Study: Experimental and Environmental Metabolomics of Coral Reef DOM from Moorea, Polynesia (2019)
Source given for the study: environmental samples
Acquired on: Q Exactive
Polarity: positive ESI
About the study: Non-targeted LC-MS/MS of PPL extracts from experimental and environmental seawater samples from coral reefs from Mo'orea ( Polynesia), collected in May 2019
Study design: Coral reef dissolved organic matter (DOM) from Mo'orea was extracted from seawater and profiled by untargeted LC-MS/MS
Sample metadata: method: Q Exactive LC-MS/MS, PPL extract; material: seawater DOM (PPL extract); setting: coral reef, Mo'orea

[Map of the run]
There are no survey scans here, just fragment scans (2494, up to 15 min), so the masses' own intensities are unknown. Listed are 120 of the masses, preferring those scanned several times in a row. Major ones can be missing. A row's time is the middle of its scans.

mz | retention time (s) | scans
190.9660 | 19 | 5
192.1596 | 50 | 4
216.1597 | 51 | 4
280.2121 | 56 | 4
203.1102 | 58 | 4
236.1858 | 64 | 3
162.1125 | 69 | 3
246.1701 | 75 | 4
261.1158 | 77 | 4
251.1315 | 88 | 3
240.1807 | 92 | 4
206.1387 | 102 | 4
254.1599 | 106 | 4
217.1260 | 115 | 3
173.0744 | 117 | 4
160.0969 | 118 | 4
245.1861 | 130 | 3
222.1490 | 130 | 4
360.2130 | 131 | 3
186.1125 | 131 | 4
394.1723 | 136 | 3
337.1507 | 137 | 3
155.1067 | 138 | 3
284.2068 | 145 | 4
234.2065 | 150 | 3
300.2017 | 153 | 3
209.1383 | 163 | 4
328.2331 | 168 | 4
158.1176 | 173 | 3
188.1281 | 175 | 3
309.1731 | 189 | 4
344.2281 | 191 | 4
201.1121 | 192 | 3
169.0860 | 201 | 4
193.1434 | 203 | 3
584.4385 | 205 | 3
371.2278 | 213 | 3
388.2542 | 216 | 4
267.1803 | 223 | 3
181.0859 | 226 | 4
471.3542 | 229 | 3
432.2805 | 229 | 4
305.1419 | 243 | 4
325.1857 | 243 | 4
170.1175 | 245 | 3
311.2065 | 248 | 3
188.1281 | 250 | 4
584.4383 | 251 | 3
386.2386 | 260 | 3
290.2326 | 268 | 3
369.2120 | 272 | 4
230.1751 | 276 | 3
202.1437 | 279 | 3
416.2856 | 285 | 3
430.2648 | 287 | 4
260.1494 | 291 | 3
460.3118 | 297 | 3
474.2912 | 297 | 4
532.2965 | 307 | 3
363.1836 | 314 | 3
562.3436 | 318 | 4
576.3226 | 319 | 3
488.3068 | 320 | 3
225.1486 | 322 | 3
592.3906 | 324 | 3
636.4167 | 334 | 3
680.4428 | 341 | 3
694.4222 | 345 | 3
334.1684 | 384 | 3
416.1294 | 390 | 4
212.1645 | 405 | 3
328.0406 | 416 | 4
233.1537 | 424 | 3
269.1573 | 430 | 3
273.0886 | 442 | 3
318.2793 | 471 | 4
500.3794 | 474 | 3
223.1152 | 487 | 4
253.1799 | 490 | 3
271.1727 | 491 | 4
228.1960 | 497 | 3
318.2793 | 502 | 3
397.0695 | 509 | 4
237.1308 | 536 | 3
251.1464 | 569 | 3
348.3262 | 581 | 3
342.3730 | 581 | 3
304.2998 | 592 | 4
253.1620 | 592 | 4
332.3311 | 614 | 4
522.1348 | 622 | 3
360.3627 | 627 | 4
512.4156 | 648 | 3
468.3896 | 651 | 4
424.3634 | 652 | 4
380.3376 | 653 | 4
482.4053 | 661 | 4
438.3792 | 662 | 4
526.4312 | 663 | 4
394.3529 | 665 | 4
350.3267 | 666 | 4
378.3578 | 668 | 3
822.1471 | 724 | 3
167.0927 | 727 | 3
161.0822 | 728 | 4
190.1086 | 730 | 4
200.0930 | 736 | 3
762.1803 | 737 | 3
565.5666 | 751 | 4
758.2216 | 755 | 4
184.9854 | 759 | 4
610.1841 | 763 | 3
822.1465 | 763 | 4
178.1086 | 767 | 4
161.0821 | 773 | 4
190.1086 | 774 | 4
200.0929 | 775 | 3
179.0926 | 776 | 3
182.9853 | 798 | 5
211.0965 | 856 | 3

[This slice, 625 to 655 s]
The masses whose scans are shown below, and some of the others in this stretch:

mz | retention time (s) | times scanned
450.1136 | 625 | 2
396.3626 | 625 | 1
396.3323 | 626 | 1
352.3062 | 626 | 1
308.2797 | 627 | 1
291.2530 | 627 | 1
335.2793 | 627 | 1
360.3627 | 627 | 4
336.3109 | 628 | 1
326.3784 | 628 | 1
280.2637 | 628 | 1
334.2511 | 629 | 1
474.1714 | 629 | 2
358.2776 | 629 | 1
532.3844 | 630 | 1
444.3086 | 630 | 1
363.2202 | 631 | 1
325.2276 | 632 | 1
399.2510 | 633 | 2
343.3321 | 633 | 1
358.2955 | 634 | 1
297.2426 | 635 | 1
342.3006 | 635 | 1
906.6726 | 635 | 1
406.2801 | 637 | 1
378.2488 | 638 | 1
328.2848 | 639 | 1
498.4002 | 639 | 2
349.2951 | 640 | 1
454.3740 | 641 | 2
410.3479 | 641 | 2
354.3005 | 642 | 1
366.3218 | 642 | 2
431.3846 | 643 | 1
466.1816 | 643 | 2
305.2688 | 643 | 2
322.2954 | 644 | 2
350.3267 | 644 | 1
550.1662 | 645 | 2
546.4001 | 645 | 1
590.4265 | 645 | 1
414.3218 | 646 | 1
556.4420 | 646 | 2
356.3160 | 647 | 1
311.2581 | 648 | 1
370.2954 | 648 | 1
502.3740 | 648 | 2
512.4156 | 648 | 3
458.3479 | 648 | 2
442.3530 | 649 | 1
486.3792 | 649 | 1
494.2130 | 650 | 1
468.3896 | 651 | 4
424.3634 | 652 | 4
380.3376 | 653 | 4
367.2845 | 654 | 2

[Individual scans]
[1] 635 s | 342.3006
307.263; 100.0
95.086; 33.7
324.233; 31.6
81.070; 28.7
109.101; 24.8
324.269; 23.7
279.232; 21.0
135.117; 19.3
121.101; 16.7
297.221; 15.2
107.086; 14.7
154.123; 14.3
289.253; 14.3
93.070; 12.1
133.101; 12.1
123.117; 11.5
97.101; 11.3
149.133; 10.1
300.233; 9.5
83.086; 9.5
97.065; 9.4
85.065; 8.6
Ion C20H40NO3+, likely [M+NH4]+ of C20H36O3; structure open. Estimated probability 0.90.
Annotated peaks: 81.070 C6H9+; 83.086 C6H11+; 85.065 C5H9O+; 93.070 C7H9+; 95.086 C7H11+; 97.065 C6H9O+; 97.101 C7H13+; 107.086 C8H11+; 109.101 C8H13+; 121.101 C9H13+; 123.117 C9H15+; 133.101 C10H13+; 135.117 C10H15+; 149.133 C11H17+; 154.123 C9H16NO+; 279.232 C18H31O2+; 289.253 C20H33O+; 307.263 C20H35O2+

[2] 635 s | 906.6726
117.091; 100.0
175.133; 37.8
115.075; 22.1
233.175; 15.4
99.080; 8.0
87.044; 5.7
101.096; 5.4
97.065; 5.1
Likely CC(O)COC(C)COC(C)COC(C)COC(C)COC(C)COC(C)COC(C)COC(C)COC(C)COC(C)COC(C)COC(C)COC(C)COC(C)CO (C45H92O16, [M+NH4]+). Estimated probability 0.77. Likely class: Organooxygen compounds.
Annotated peaks: 87.044 C4H7O2+; 97.065 C6H9O+; 99.080 C6H11O+; 101.096 C6H13O+; 115.075 C6H11O2+; 117.091 C6H13O2+; 175.133 C9H19O3+; 233.175 C12H25O4+
Possible structures for C45H92O16 [M+NH4]+ (probability): CC(O)COC(C)COC(C)COC(C)COC(C)COC(C)COC(C)COC(C)COC(C)COC(C)COC(C)COC(C)COC(C)COC(C)COC(C)CO: 0.77; something else: 0.23

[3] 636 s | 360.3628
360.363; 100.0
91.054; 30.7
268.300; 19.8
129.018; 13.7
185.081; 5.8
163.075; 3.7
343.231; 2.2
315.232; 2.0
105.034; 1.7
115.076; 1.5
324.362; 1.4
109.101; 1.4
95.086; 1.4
[M]+ of C25H46N; probably Cetalkonium, CCCCCCCCCCCCCCCC[N+](C)(C)Cc1ccccc1 or a near isomer. Estimated probability 0.90. Likely class: Benzene and substituted derivatives.
Annotated peaks: 91.054 C7H7+; 95.086 C7H11+; 109.101 C8H13+; 268.300 C18H38N+; 360.363 C25H46N+ (precursor)

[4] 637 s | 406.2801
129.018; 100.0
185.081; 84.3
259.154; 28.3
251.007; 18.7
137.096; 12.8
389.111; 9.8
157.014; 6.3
[M+NH4]+ of C20H36O7; a weak lead is CCCCCCOC(=O)C(O)(CC(=O)OCCCC)CC(=O)OCCCC or something close to it. Estimated probability 0.53. Likely class: Carboxylic acids and derivatives.
Annotated peaks: 129.018 C5H5O4+; 137.096 C9H13O+; 157.014 C6H5O5+; 185.081 C9H13O4+; 259.154 C13H23O5+
Possible structures for C20H36O7 [M+NH4]+ (probability): CCCCCCOC(=O)C(O)(CC(=O)OCCCC)CC(=O)OCCCC: 0.25; CCCCCCOC(=O)CC(O)(CC(=O)OCCCC)C(=O)OCCCC (in silico): 0.10; something else: 0.65

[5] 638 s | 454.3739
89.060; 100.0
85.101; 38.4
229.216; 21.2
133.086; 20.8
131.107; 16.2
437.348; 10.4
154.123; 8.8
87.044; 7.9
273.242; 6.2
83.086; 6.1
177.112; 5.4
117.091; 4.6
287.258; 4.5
[M+NH4]+ of C23H48O7; a weak lead is CCCCCCCCCCCOCCOCCOCCOCCOCCOCCO or something close to it. Estimated probability 0.51. Likely class: Organooxygen compounds.
Annotated peaks: 83.086 C6H11+; 85.101 C6H13+; 87.044 C4H7O2+; 89.060 C4H9O2+; 117.091 C6H13O2+; 131.107 C7H15O2+; 133.086 C6H13O3+; 154.123 C9H16NO+; 177.112 C8H17O4+; 229.216 C14H29O2+; 437.348 C23H49O7+

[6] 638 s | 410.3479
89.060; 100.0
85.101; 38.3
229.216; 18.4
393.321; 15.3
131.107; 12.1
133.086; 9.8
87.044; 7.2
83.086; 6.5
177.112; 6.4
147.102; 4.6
[M+NH4]+ of C21H44O6; a weak lead is 2-[2-[2-[2-(2-undecoxyethoxy)ethoxy]ethoxy]ethoxy]ethanol, CCCCCCCCCCCOCCOCCOCCOCCOCCO or something close to it. Estimated probability 0.51. Likely class: Organooxygen compounds.
Annotated peaks: 83.086 C6H11+; 85.101 C6H13+; 87.044 C4H7O2+; 131.107 C7H15O2+; 147.102 C7H15O3+; 393.321 C21H45O6+

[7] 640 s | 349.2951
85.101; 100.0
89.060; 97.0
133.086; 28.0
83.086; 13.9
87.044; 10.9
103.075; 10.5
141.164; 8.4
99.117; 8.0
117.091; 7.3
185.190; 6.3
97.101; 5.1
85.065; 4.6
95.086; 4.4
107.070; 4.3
Ion C19H41O5+, likely [M+H]+ of C19H40O5; structure open. Estimated probability 0.99. Likely class: Organooxygen compounds.
Annotated peaks: 83.086 C6H11+; 85.065 C5H9O+; 85.101 C6H13+; 87.044 C4H7O2+; 95.086 C7H11+; 97.101 C7H13+; 99.117 C7H15+; 103.075 C5H11O2+; 107.070 C4H11O3+; 117.091 C6H13O2+; 141.164 C10H21+; 185.190 C12H25O+
Possible structures for C19H40O5 [M+H]+ (probability): CCCCCCCCCCOCCOCCOCCOCC(C)O (in silico): 0.08; CCCCCCCCCCOCC(C)OCCOCCOCCO (in silico): 0.03; CCCCCCCCCCOCCOCCOCCOCCCO (in silico): 0.03; something else: 0.86

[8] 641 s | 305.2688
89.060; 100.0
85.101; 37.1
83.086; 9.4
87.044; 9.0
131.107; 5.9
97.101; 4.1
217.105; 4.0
Ion C17H37O4+, likely [M+H]+ of C17H36O4; structure open. Estimated probability 0.99. Likely class: Organooxygen compounds.
Annotated peaks: 83.086 C6H11+; 85.101 C6H13+; 87.044 C4H7O2+; 97.101 C7H13+; 131.107 C7H15O2+
Possible structures for C17H36O4 [M+H]+ (probability): CCCCCCCCCCOCCOCCOCC(C)O (in silico): 0.17; CCCCCCCCCCOCCOCCOCCCO (in silico): 0.03; something else: 0.80

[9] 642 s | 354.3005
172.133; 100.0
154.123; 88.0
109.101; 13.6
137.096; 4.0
[M+H]+ of C21H39NO3; a weak lead is 2-[1-[(dodecanoylamino)methyl]cyclohexyl]acetic acid, CCCCCCCCCCCC(=O)NCC1(CC(=O)O)CCCCC1 or something close to it. Estimated probability 0.50.
Annotated peaks: 109.101 C8H13+; 137.096 C9H13O+; 154.123 C9H16NO+; 172.133 C9H18NO2+

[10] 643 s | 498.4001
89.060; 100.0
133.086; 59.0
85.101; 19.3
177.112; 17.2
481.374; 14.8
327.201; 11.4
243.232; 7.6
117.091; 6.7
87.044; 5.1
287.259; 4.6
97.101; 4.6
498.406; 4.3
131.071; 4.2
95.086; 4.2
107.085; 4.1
Ion C25H56NO8+, likely [M+NH4]+ of C25H52O8; structure open. Estimated probability 0.96. Likely class: Organooxygen compounds.
Annotated peaks: 85.101 C6H13+; 87.044 C4H7O2+; 89.060 C4H9O2+; 95.086 C7H11+; 97.101 C7H13+; 107.085 C8H11+; 117.091 C6H13O2+; 131.071 C6H11O3+; 133.086 C6H13O3+; 177.112 C8H17O4+; 243.232 C15H31O2+; 327.201 C14H31O8+; 481.374 C25H53O8+; 498.406 C25H56NO8+ (precursor)
Possible structures for C25H52O8 [M+NH4]+ (probability): CCCCCCCCCCCOCCOCCOCCOCCOCCOCCOCCO: 0.53; something else: 0.47

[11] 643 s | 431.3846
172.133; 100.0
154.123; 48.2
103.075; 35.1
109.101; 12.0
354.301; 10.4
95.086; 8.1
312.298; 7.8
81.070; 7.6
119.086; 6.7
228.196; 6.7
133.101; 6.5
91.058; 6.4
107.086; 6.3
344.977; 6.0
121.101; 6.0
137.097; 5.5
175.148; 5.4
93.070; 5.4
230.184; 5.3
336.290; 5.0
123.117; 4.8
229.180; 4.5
Tentative composition C24H51N2O4+. Another ion of the same compound would help confirm this. Estimated probability 0.57.
Annotated peaks: 81.070 C6H9+; 93.070 C7H9+; 95.086 C7H11+; 103.075 C5H11O2+; 107.086 C8H11+; 109.101 C8H13+; 119.086 C9H11+; 121.101 C9H13+; 123.117 C9H15+; 133.101 C10H13+; 137.097 C9H13O+; 154.123 C9H16NO+; 172.133 C9H18NO2+; 175.148 C13H19+; 228.196 C13H26NO2+; 229.180 C13H25O3+; 336.290 C21H38NO2+; 354.301 C21H40NO3+

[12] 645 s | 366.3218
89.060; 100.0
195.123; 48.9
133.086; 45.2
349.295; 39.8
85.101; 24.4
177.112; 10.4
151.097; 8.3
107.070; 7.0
Appears at about the same time as scan 7, and the two masses fit one molecule, C19H40O5, as [M+H]+ there and [M+NH4]+ here. That would make the ion C19H44NO5+.
Annotated peaks: 85.101 C6H13+; 107.070 C4H11O3+; 151.097 C6H15O4+; 195.123 C8H19O5+; 349.295 C19H41O5+
Possible structures for C19H40O5 [M+NH4]+ (probability): 2-[2-[2-(2-undecoxyethoxy)ethoxy]ethoxy]ethanol, CCCCCCCCCCCOCCOCCOCCOCCO: 0.49; something else: 0.51

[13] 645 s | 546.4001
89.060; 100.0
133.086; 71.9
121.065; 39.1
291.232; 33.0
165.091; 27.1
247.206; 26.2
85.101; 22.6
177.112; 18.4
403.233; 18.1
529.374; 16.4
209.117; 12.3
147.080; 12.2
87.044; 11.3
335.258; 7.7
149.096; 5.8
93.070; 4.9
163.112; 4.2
[M+NH4]+ of C29H52O8; a weak lead is CCCCCCCCCc1ccc(OCCOCCOCCOCCOCCOCCOCCO)cc1 or something close to it. Estimated probability 0.52. Likely class: Benzene and substituted derivatives.
Annotated peaks: 85.101 C6H13+; 87.044 C4H7O2+; 93.070 C7H9+; 121.065 C8H9O+; 147.080 C10H11O+; 149.096 C10H13O+; 163.112 C11H15O+; 165.091 C10H13O2+; 209.117 C12H17O3+; 247.206 C17H27O+; 291.232 C19H31O2+; 403.233 C20H35O8+; 529.374 C29H53O8+
Possible structures for C29H52O8 [M+NH4]+ (probability): CCCCCCCCCc1ccc(OCCOCCOCCOCCOCCOCCOCCO)cc1: 0.22; CCCCCCC(C)(C)c1ccc(OCCOCCOCCOCCOCCOCCOCCO)cc1: 0.18; something else: 0.60

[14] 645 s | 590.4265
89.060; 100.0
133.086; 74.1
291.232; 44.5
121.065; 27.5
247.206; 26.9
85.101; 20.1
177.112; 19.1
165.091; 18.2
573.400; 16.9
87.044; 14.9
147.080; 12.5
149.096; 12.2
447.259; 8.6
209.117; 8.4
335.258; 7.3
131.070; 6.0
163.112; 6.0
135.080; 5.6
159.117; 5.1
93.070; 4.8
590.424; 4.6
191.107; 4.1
[M+NH4]+ of C31H56O9; a weak lead is CCCCCCCCCc1ccc(OCCOCCOCCOCCOCCOCCOCCOCCO)cc1 or something close to it. Estimated probability 0.52. Likely class: Phenol ethers.
Annotated peaks: 85.101 C6H13+; 87.044 C4H7O2+; 93.070 C7H9+; 121.065 C8H9O+; 131.070 C6H11O3+; 135.080 C9H11O+; 147.080 C10H11O+; 149.096 C10H13O+; 159.117 C12H15+; 163.112 C11H15O+; 165.091 C10H13O2+; 191.107 C12H15O2+; 209.117 C12H17O3+; 247.206 C17H27O+; 291.232 C19H31O2+; 447.259 C22H39O9+; 573.400 C31H57O9+; 590.424 C31H60NO9+ (precursor)
Possible structures for C31H56O9 [M+NH4]+ (probability): CCCCCCCCCc1ccc(OCCOCCOCCOCCOCCOCCOCCOCCO)cc1: 0.30; CCCCCCC(C)(C)c1ccc(OCCOCCOCCOCCOCCOCCOCCOCCO)cc1: 0.20; something else: 0.50

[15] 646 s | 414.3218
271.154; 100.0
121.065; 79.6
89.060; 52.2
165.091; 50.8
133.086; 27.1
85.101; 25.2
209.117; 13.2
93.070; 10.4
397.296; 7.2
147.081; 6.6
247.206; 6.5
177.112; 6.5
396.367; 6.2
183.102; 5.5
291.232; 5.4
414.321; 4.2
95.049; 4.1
Ion C23H44NO5+, likely [M+NH4]+ of C23H40O5; structure open. Estimated probability 1.00.
Annotated peaks: 85.101 C6H13+; 93.070 C7H9+; 95.049 C6H7O+; 121.065 C8H9O+; 147.081 C10H11O+; 165.091 C10H13O2+; 183.102 C10H15O3+; 209.117 C12H17O3+; 271.154 C14H23O5+; 397.296 C23H41O5+; 414.321 C23H44NO5+ (precursor)

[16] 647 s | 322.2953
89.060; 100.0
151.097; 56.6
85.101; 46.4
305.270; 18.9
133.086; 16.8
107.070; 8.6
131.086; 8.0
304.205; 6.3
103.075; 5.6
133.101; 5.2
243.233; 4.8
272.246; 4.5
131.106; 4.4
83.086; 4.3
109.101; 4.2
Comes out with scan 8, and the two masses fit one molecule, C17H36O4, as [M+H]+ there and [M+NH4]+ here. [M+NH4]+ of C17H36O4; a weak lead is 2-[2-(2-undecoxyethoxy)ethoxy]ethanol, CCCCCCCCCCCOCCOCCOCCO or something close to it. Estimated probability 0.66. Likely class: Organooxygen compounds.
Annotated peaks: 83.086 C6H11+; 85.101 C6H13+; 103.075 C5H11O2+; 107.070 C4H11O3+; 109.101 C8H13+; 131.106 C7H15O2+; 133.101 C10H13+; 151.097 C6H15O4+; 243.233 C15H31O2+

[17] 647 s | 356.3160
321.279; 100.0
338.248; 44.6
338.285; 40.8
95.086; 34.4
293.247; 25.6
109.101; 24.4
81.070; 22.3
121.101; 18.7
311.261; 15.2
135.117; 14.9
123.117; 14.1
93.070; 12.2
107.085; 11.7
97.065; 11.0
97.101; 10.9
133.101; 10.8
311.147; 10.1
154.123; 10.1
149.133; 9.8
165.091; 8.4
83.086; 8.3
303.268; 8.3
Ion C21H42NO3+, likely [M+NH4]+ of C21H38O3; structure open. Estimated probability 0.87.
Annotated peaks: 81.070 C6H9+; 83.086 C6H11+; 93.070 C7H9+; 95.086 C7H11+; 97.065 C6H9O+; 97.101 C7H13+; 107.085 C8H11+; 109.101 C8H13+; 121.101 C9H13+; 123.117 C9H15+; 133.101 C10H13+; 135.117 C10H15+; 149.133 C11H17+; 154.123 C9H16NO+; 165.091 C10H13O2+; 293.247 C19H33O2+; 303.268 C21H35O+; 321.279 C21H37O2+

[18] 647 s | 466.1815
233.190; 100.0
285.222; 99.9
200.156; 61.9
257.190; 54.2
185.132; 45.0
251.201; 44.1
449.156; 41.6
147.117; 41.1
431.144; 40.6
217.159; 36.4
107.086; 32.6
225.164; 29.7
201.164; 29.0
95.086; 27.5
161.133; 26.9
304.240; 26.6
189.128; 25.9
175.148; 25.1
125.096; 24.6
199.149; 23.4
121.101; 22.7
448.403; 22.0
Losses from the precursor: NH3 to 449.156, H2O + NH3 to 431.144. By mass alone: 161.133 C12H17+, 147.117 C11H15+, 125.096 C8H13O+, 121.101 C9H13+, 107.086 C8H11+, 95.086 C7H11+. No confident formula. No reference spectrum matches.

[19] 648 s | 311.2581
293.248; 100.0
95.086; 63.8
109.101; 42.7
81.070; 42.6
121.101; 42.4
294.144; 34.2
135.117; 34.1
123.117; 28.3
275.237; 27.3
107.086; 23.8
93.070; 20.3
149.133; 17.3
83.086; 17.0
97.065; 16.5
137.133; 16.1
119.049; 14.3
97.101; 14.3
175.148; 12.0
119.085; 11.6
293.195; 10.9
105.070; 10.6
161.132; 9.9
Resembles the [M+H]+ spectrum of FA 20:2 (m/z 309.2788); the precursor differs by +O -CH2. (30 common, 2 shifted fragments) Formula C19H34O3, [M+H]+. Treat the relationship as a lead only.
Annotated peaks: 81.070 C6H9+; 83.086 C6H11+; 93.070 C7H9+; 95.086 C7H11+; 97.065 C6H9O+; 97.101 C7H13+; 105.070 C8H9+; 107.086 C8H11+; 109.101 C8H13+; 119.085 C9H11+; 121.101 C9H13+; 123.117 C9H15+; 135.117 C10H15+; 137.133 C10H17+; 149.133 C11H17+; 161.132 C12H17+; 275.237 C19H31O+; 293.248 C19H33O2+

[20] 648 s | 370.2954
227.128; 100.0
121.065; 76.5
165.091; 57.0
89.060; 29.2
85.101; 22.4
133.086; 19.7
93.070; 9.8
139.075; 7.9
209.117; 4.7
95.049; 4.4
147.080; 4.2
Ion C21H40NO4+, likely [M+NH4]+ of C21H36O4; structure open. Estimated probability 0.99. Likely class: Phenol ethers.
Annotated peaks: 85.101 C6H13+; 93.070 C7H9+; 95.049 C6H7O+; 121.065 C8H9O+; 139.075 C8H11O2+; 147.080 C10H11O+; 165.091 C10H13O2+; 227.128 C12H19O4+
Possible structures for C21H36O4 [M+NH4]+ (probability): CCCCCCC(C)(C)c1ccc(OCCOCCOCCO)cc1: 0.29; something else: 0.71

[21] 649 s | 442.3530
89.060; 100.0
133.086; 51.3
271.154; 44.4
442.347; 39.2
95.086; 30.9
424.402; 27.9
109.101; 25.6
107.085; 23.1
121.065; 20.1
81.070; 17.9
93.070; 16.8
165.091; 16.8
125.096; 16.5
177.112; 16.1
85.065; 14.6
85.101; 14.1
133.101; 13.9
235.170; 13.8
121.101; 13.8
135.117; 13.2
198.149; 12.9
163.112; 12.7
Tentative composition C25H48NO5+. Estimated probability 0.88.
Annotated peaks: 81.070 C6H9+; 85.065 C5H9O+; 85.101 C6H13+; 93.070 C7H9+; 95.086 C7H11+; 107.085 C8H11+; 109.101 C8H13+; 121.065 C8H9O+; 121.101 C9H13+; 125.096 C8H13O+; 133.101 C10H13+; 135.117 C10H15+; 163.112 C11H15O+; 165.091 C10H13O2+; 198.149 C11H20NO2+; 235.170 C15H23O2+; 271.154 C14H23O5+

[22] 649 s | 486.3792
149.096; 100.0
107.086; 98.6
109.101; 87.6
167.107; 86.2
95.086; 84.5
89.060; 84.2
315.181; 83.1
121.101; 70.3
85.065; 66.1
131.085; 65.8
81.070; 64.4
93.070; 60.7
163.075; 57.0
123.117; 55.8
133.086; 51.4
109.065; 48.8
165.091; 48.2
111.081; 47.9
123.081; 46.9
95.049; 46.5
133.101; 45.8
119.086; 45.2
Tentative composition C27H52NO6+. Estimated probability 0.72.
Annotated peaks: 81.070 C6H9+; 85.065 C5H9O+; 93.070 C7H9+; 95.049 C6H7O+; 95.086 C7H11+; 107.086 C8H11+; 109.065 C7H9O+; 109.101 C8H13+; 111.081 C7H11O+; 119.086 C9H11+; 121.101 C9H13+; 123.081 C8H11O+; 123.117 C9H15+; 131.085 C10H11+; 133.101 C10H13+; 149.096 C10H13O+; 163.075 C10H11O2+; 165.091 C10H13O2+; 167.107 C10H15O2+; 315.181 C16H27O6+

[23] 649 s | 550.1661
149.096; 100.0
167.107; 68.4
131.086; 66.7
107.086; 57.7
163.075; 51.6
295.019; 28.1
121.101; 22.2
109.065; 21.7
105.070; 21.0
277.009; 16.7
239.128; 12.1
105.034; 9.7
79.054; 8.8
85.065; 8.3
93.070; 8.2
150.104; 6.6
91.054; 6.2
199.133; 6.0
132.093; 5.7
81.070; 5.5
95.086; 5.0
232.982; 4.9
By mass alone: 167.107 C10H15O2+, 149.096 C10H13O+, 131.086 C10H11+, 121.101 C9H13+, 109.065 C7H9O+, 107.086 C8H11+, 105.070 C8H9+, 95.086 C7H11+, 93.070 C7H9+, 91.054 C7H7+, 85.065 C5H9O+, 81.070 C6H9+, 79.054 C6H7+. No confident formula. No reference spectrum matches.

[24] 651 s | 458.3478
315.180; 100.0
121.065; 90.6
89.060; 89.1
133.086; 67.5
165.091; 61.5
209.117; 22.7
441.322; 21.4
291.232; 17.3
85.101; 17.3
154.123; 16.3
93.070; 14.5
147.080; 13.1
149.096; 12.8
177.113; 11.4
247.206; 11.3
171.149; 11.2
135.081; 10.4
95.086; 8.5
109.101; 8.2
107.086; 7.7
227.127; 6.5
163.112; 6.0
Composition C25H48NO6+; not identified further. Estimated probability 1.00. Likely class: Benzene and substituted derivatives.
Annotated peaks: 85.101 C6H13+; 93.070 C7H9+; 95.086 C7H11+; 107.086 C8H11+; 109.101 C8H13+; 121.065 C8H9O+; 135.081 C9H11O+; 147.080 C10H11O+; 149.096 C10H13O+; 154.123 C9H16NO+; 163.112 C11H15O+; 165.091 C10H13O2+; 209.117 C12H17O3+; 227.127 C12H19O4+; 247.206 C17H27O+; 315.180 C16H27O6+; 441.322 C25H45O6+

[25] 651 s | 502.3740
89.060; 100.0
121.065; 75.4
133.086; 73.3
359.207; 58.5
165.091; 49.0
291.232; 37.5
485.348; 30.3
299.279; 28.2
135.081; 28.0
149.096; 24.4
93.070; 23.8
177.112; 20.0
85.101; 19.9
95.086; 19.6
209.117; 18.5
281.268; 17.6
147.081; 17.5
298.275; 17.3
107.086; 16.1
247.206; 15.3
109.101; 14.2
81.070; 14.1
[M+NH4]+ of C27H48O7; a weak lead is CCCCCCCCCc1ccc(OCCOCCOCCOCCOCCOCCO)cc1 or something close to it. Estimated probability 0.51.
Annotated peaks: 81.070 C6H9+; 85.101 C6H13+; 93.070 C7H9+; 95.086 C7H11+; 107.086 C8H11+; 109.101 C8H13+; 121.065 C8H9O+; 135.081 C9H11O+; 147.081 C10H11O+; 149.096 C10H13O+; 165.091 C10H13O2+; 209.117 C12H17O3+; 247.206 C17H27O+; 298.275 C18H36NO2+; 359.207 C18H31O7+; 485.348 C27H49O7+

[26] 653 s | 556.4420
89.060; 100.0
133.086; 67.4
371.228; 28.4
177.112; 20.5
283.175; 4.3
[M+NH4]+ of C28H58O9; probably Octaethylene glycol monododecyl ether, CCCCCCCCCCCCOCCOCCOCCOCCOCCOCCOCCOCCO or a near isomer. Estimated probability 0.73. Likely class: Organooxygen compounds.
Annotated peaks: 89.060 C4H9O2+; 133.086 C6H13O3+; 177.112 C8H17O4+; 283.175 C12H27O7+; 371.228 C16H35O9+

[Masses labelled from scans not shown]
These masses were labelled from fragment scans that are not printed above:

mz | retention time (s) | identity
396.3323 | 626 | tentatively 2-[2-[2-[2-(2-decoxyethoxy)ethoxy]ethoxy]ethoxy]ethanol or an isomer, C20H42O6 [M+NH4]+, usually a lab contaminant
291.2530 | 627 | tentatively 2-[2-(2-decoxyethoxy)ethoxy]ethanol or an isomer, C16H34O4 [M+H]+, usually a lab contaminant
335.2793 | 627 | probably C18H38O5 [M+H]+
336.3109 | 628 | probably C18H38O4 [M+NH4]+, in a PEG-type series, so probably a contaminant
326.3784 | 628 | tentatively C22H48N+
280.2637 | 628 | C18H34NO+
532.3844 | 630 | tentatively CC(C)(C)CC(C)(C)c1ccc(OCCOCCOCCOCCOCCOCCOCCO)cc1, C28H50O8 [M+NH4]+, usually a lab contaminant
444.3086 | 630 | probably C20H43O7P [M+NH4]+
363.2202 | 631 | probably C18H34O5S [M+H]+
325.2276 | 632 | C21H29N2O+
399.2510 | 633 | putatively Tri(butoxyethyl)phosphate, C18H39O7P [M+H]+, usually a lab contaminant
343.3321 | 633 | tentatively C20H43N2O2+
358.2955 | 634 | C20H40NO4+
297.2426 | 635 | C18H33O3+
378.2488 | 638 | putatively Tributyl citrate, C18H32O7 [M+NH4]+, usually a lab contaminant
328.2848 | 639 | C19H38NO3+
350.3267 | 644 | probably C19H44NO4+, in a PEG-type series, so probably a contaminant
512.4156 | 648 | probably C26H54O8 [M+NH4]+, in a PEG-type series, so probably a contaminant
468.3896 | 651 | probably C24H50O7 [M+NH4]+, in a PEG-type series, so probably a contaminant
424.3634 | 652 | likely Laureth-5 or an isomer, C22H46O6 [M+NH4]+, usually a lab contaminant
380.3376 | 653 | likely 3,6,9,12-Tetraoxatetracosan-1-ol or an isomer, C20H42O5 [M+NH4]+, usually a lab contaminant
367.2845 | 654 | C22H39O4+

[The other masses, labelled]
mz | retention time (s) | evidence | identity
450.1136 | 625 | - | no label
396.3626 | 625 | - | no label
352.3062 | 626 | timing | probably [M+NH4]+ of the molecule that gives 335.2793 (C18H38O5)
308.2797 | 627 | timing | probably [M+NH4]+ of the molecule that gives 291.2530 (tentatively 2-[2-(2-decoxyethoxy)ethoxy]ethanol or an isomer), usually a lab contaminant
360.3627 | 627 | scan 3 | likely Cetalkonium or an isomer, C25H46N [M]+, usually a lab contaminant
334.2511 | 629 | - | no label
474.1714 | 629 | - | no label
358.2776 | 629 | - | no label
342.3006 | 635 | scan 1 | probably C20H36O3 [M+NH4]+
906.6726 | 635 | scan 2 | likely CC(O)COC(C)COC(C)COC(C)COC(C)COC(C)COC(C)COC(C)COC(C)COC(C)COC(C)COC(C)COC(C)COC(C)COC(C)CO, C45H92O16 [M+NH4]+, usually a lab contaminant
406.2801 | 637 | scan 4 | tentatively CCCCCCOC(=O)C(O)(CC(=O)OCCCC)CC(=O)OCCCC or an isomer, C20H36O7 [M+NH4]+, usually a lab contaminant
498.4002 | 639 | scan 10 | probably C25H52O8 [M+NH4]+, in a PEG-type series, so probably a contaminant
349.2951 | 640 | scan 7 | probably C19H40O5 [M+H]+
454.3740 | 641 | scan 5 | tentatively CCCCCCCCCCCOCCOCCOCCOCCOCCOCCO or an isomer, C23H48O7 [M+NH4]+, usually a lab contaminant
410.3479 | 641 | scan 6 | tentatively 2-[2-[2-[2-(2-undecoxyethoxy)ethoxy]ethoxy]ethoxy]ethanol or an isomer, C21H44O6 [M+NH4]+, usually a lab contaminant
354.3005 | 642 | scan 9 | tentatively 2-[1-[(dodecanoylamino)methyl]cyclohexyl]acetic acid or an isomer, C21H39NO3 [M+H]+
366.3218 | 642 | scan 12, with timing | probably [M+NH4]+ of the molecule that gives 349.2951 (C19H40O5)
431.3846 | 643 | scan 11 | tentatively C24H51N2O4+
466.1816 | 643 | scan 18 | no label
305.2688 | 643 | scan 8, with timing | probably [M+H]+ of the molecule that gives 322.2954 (tentatively 2-[2-(2-undecoxyethoxy)ethoxy]ethanol or an isomer), usually a lab contaminant
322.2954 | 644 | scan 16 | tentatively 2-[2-(2-undecoxyethoxy)ethoxy]ethanol or an isomer, C17H36O4 [M+NH4]+, usually a lab contaminant
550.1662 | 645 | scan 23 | no label
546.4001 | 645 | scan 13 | tentatively CCCCCCCCCc1ccc(OCCOCCOCCOCCOCCOCCOCCO)cc1 or an isomer, C29H52O8 [M+NH4]+, usually a lab contaminant
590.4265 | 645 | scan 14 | tentatively CCCCCCCCCc1ccc(OCCOCCOCCOCCOCCOCCOCCOCCO)cc1 or an isomer, C31H56O9 [M+NH4]+, usually a lab contaminant
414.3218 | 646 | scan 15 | probably C23H40O5 [M+NH4]+, in a PEG-type series, so probably a contaminant
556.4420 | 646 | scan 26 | likely Octaethylene glycol monododecyl ether or an isomer, C28H58O9 [M+NH4]+, usually a lab contaminant
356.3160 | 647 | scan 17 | probably C21H38O3 [M+NH4]+
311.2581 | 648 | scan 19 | probably C19H34O3 [M+H]+
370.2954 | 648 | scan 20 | probably C21H36O4 [M+NH4]+, in a PEG-type series, so probably a contaminant
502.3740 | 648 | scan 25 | tentatively CCCCCCCCCc1ccc(OCCOCCOCCOCCOCCOCCO)cc1 or an isomer, C27H48O7 [M+NH4]+, usually a lab contaminant
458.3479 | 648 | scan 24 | C25H48NO6+, in a PEG-type series, so probably a contaminant
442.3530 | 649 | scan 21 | tentatively C25H48NO5+
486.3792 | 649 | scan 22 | tentatively C27H52NO6+
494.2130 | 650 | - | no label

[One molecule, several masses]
- At 627 s, 2 masses probably come from one molecule, tentatively 2-[2-(2-decoxyethoxy)ethoxy]ethanol or an isomer (C16H34O4), usually a lab contaminant: 291.2530 [M+H]+ and 308.2797 [M+NH4]+.
- At 627 s, 2 masses probably come from one molecule, C18H38O5: 335.2793 [M+H]+ and 352.3062 [M+NH4]+.
- At 640 s, 2 masses probably come from one molecule, C19H40O5: 349.2951 [M+H]+ and 366.3218 [M+NH4]+.
- At 644 s, 2 masses probably come from one molecule, tentatively 2-[2-(2-undecoxyethoxy)ethoxy]ethanol or an isomer (C17H36O4), usually a lab contaminant: 322.2954 [M+NH4]+ and 305.2688 [M+H]+.